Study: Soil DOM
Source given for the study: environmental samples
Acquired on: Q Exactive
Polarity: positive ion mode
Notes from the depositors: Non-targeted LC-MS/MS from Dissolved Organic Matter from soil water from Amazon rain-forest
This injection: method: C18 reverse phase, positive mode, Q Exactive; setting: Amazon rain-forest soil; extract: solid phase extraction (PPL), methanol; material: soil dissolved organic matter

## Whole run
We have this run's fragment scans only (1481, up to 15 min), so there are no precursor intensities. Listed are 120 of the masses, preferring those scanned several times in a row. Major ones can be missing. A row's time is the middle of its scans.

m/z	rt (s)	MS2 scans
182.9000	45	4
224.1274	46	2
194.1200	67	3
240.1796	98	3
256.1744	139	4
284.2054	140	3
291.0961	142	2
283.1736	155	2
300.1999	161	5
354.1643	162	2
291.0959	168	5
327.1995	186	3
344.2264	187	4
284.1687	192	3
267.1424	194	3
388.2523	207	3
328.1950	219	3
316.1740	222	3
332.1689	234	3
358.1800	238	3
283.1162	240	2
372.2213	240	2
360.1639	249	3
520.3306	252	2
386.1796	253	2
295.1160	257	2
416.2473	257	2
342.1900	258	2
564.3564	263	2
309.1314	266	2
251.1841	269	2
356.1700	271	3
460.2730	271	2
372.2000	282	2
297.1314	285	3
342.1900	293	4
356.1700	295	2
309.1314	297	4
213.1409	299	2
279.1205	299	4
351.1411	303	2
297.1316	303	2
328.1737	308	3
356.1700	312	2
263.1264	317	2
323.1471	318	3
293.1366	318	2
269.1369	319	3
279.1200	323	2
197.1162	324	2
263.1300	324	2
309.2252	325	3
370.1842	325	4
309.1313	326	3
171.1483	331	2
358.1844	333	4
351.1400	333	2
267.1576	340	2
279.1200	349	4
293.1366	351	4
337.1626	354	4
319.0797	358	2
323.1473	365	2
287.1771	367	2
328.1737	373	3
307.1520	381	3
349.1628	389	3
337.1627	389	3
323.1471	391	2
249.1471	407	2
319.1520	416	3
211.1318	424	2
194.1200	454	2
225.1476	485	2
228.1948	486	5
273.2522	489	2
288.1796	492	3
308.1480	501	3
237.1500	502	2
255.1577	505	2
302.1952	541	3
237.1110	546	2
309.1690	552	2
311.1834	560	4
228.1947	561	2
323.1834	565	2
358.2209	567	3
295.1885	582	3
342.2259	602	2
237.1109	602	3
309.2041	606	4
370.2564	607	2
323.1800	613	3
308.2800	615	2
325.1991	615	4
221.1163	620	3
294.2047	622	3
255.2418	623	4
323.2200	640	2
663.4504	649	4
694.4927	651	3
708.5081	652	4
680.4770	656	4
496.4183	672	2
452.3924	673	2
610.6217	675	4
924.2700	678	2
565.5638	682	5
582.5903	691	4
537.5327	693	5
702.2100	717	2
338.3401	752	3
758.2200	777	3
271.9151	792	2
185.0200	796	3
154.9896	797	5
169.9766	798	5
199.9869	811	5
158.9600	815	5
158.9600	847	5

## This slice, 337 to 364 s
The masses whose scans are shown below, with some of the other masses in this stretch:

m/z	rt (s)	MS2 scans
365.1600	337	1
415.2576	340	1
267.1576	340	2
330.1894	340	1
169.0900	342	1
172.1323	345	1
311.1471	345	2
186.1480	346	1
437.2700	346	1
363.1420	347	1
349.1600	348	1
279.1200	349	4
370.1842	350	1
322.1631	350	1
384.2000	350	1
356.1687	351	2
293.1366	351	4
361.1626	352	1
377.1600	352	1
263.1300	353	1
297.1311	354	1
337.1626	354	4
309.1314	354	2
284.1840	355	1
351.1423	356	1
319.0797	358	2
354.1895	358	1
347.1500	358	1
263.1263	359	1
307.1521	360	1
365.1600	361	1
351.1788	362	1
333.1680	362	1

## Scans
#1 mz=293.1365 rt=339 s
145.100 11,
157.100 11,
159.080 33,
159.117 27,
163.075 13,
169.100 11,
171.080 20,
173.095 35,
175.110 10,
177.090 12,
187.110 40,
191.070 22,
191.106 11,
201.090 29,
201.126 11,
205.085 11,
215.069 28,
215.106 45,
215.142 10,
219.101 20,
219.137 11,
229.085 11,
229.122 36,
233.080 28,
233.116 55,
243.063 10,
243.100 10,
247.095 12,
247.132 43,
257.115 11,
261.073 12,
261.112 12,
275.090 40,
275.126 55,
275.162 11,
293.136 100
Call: Assigned product ions: 275.126 C16H19O4+, 233.116 C14H17O3+. Composition C16H21O5+; not identified further.

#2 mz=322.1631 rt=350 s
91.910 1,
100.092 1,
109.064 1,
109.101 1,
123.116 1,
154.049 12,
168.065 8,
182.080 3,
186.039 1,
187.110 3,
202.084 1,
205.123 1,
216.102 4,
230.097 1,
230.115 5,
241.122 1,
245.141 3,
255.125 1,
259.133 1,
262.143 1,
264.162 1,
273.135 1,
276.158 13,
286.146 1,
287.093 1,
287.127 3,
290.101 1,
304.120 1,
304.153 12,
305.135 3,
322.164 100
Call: Assigned product ions: 304.153 C17H22NO4+, 276.158 C16H22NO3+, 168.065 C8H10NO3+, 154.049 C7H8NO3+. C17H24NO5+; most likely C17H23NO5 as [M+H]+. No structure assigned.

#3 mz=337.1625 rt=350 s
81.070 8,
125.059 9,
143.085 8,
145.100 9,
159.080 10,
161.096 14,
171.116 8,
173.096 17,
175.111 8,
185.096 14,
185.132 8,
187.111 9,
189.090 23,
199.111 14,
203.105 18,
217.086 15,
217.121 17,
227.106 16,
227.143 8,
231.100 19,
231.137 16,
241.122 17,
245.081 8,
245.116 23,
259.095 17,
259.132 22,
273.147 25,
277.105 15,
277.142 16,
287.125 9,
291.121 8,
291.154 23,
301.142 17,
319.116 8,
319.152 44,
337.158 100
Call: Mass differences fit H2O to 319.152, 2 H2O to 301.142, C2H4O2 to 277.142, CH2O2 + H2O to 273.147. Fragments with one fitting formula: 171.116 C13H15+, 145.100 C11H13+, 143.085 C11H11+, 125.059 C7H9O2+, 81.070 C6H9+. No formula scored well. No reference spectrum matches.

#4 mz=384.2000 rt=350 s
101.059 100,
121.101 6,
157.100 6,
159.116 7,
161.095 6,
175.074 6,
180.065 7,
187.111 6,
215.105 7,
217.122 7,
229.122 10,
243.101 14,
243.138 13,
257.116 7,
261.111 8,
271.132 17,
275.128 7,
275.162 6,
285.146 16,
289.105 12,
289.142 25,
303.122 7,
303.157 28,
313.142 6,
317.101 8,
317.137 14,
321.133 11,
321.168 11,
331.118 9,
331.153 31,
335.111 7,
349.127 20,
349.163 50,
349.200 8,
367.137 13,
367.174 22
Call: C19H30NO7+; most likely C19H26O7 as [M+NH4]+. No structure assigned.

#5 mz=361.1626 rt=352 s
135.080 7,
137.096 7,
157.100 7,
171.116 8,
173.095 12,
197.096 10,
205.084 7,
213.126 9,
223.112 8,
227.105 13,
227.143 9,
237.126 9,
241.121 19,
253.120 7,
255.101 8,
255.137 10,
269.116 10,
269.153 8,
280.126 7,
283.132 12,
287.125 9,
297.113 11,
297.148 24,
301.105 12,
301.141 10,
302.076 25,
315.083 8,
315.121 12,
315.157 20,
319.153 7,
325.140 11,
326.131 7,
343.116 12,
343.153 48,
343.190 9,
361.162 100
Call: Peaks explained: 343.153 C20H23O5+, 297.148 C19H21O3+. C20H25O6+; most likely C20H24O6 as [M+H]+. No structure assigned.

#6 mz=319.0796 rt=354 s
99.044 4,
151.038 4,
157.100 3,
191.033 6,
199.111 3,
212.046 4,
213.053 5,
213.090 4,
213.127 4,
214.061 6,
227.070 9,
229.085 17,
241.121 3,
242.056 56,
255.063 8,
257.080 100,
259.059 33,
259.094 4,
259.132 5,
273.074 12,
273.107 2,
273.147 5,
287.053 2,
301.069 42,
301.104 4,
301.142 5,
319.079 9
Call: Fragments: 301.069 C16H13O6+, 259.059 C14H11O5+, 257.080 C15H13O4+, 229.085 C14H13O3+. C16H15O7+; most likely C16H14O7 as [M+H]+. No structure assigned.

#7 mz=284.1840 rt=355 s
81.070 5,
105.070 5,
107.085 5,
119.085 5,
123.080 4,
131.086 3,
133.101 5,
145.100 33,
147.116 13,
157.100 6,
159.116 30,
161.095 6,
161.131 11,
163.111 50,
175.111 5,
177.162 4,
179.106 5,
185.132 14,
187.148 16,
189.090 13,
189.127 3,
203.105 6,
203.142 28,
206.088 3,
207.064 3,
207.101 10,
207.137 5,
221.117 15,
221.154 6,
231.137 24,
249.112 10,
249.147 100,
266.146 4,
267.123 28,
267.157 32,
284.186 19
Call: Fragment formulas: 249.147 C15H21O3+, 163.111 C11H15O+, 159.116 C12H15+, 145.100 C11H13+. C15H26NO4+; most likely C15H22O4 as [M+NH4]+. No structure assigned.
Possible structures for C15H22O4 [M+NH4]+ (probability):
- CC1=COC2OC3(C)CCC4C(C)CCC1C24OO3: 0.12
- Deoxyartemisinin, CC1CCC2C(C)C(=O)OC3OC4(C)CCC1C32O4: 0.07
- CCC12CCC3C(C)CCC4CC(=O)OC(O1)C43O2: 0.04
- not listed: 0.77

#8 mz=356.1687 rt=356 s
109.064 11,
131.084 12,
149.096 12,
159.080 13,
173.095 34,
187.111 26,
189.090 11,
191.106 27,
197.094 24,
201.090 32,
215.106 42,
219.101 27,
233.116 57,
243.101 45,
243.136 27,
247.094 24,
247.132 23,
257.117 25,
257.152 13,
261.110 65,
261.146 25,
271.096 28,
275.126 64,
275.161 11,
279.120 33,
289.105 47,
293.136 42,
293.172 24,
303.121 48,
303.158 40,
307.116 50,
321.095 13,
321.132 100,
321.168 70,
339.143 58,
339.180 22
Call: C17H26NO7+; most likely C17H22O7 as [M+NH4]+. No structure assigned.

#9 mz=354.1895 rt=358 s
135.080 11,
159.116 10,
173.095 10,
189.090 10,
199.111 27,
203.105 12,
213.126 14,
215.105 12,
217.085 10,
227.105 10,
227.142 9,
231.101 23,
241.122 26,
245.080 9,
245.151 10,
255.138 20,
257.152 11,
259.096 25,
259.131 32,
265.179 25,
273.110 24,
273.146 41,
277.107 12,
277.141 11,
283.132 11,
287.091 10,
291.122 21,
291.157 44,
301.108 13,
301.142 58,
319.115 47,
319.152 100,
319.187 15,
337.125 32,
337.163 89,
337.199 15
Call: Fragment formulas: 337.163 C18H25O6+, 319.152 C18H23O5+. C18H28NO6+; most likely C18H24O6 as [M+NH4]+. No structure assigned.

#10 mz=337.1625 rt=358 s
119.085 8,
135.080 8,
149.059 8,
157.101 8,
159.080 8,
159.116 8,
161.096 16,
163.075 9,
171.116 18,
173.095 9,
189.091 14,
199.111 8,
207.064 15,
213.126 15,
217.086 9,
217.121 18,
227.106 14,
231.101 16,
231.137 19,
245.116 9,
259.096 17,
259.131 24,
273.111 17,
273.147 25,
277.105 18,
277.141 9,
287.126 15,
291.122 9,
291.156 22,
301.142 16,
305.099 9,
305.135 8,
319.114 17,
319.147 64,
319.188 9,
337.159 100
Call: Appears at about the same time as scan 9, and together they fit one molecule, C18H24O6, as [M+NH4]+ there and [M+H]+ here. From this scan alone: Mass differences fit 2 H2O to 301.142, C2H4O2 to 277.141, CH2O2 + H2O to 273.147, C6H12O6 to 157.101. Fragments with one fitting formula: 171.116 C13H15+, 159.116 C12H15+, 157.101 C12H13+, 135.080 C9H11O+, 119.085 C9H11+. No formula scored well. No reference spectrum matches.

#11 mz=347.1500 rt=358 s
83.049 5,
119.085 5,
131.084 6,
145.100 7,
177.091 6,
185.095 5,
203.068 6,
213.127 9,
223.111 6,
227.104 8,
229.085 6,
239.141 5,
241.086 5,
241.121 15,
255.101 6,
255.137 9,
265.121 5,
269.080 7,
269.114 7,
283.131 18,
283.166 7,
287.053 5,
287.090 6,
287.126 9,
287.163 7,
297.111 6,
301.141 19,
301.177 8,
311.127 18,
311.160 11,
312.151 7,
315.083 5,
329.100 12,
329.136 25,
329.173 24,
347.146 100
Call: Fragments with one fitting formula: 145.100 C11H13+, 119.085 C9H11+, 83.049 C5H7O+. No formula scored well. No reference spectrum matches.

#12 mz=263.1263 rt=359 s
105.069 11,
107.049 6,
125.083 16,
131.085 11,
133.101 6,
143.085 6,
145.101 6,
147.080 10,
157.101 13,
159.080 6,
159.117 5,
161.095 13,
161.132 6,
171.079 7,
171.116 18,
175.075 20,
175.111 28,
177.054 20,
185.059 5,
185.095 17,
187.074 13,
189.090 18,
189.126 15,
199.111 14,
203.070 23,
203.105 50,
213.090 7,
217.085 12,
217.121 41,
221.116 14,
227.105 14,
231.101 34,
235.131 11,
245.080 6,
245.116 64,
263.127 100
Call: Peaks explained: 245.116 C15H17O3+, 231.101 C14H15O3+, 217.121 C14H17O2+, 203.105 C13H15O2+. Composition C15H19O4+; not identified further.

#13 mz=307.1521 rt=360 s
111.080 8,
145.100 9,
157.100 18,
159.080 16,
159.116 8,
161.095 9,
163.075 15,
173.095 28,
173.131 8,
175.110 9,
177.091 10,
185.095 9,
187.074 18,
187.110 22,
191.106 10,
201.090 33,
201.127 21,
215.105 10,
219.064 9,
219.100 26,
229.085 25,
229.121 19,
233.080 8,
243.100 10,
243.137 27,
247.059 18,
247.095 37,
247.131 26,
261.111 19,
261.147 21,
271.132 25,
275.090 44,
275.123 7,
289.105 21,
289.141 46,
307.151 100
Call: Mass differences fit H2O to 289.141, 2 H2O to 271.132, C2H4O2 to 247.131, CH2O2 + H2O to 243.137. Peaks explained: 247.095 C14H15O4+, 201.090 C13H13O2+. Composition C17H23O5+; not identified further.

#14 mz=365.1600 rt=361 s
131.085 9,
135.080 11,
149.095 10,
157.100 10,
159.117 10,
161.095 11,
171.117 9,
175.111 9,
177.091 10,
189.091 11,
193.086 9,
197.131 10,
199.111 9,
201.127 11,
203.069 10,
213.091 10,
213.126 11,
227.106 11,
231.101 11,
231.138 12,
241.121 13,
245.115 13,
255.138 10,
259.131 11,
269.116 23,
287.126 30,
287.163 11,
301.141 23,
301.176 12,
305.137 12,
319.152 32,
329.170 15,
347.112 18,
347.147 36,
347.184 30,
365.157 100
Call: Fragments with one fitting formula: 159.117 C12H15+, 157.100 C12H13+, 149.095 C10H13O+, 135.080 C9H11O+, 131.085 C10H11+. No formula scored well. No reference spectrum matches.

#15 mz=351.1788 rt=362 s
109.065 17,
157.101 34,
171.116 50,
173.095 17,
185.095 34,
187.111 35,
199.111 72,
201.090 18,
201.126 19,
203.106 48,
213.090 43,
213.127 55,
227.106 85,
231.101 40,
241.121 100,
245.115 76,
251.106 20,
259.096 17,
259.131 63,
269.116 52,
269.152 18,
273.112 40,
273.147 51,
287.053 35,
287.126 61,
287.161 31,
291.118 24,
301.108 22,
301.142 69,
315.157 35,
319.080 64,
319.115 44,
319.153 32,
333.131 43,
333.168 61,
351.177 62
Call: Composition C19H27O6+; not identified further. Another ion of the same compound would help confirm this.

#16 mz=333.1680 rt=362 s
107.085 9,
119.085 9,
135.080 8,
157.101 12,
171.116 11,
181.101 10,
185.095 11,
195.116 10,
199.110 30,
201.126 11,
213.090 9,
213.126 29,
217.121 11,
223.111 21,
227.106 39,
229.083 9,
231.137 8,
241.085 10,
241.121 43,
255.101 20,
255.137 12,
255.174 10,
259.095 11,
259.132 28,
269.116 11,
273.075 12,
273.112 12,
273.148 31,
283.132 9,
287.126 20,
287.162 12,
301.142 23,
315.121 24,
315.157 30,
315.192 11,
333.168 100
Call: Assigned ions: 241.121 C16H17O2+, 227.106 C15H15O2+. Composition C19H25O5+; not identified further.

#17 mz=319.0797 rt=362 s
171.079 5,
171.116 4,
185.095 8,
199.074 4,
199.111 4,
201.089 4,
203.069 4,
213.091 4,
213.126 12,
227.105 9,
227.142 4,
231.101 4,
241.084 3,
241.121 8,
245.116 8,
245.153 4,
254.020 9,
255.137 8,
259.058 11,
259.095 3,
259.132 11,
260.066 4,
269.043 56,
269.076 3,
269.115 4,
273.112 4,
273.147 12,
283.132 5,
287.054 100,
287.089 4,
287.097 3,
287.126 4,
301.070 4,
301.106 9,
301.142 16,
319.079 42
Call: Mass differences fit CH4O to 287.054, C2H4O2 to 259.058. C16H15O7+; most likely C16H14O7 as [M+H]+. No structure assigned.

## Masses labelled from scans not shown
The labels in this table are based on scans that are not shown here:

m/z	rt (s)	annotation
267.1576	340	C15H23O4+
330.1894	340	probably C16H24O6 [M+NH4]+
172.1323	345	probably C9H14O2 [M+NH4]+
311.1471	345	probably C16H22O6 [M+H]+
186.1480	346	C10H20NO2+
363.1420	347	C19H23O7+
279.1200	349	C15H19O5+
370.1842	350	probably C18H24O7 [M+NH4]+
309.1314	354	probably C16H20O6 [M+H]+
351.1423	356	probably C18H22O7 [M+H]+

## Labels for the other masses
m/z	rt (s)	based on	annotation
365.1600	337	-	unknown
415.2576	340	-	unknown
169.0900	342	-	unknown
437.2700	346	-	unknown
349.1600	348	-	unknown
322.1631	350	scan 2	probably C17H23NO5 [M+H]+
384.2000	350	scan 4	probably C19H26O7 [M+NH4]+
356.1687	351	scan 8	probably C17H22O7 [M+NH4]+
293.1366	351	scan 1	C16H21O5+
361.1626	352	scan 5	probably C20H24O6 [M+H]+
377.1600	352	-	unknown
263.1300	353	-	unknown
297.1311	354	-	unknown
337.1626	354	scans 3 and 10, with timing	probably [M+H]+ of the molecule that gives 354.1895 (C18H24O6)
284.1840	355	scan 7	probably C15H22O4 [M+NH4]+
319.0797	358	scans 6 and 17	probably C16H14O7 [M+H]+
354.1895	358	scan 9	probably C18H24O6 [M+NH4]+
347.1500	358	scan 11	unknown
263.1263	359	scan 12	C15H19O4+
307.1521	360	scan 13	C17H23O5+
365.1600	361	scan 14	unknown
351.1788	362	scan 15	probably C19H27O6+
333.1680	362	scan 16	C19H25O5+

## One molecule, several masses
- At 358 s, 2 masses probably come from one molecule, C18H24O6: 354.1895 [M+NH4]+ and 337.1626 [M+H]+.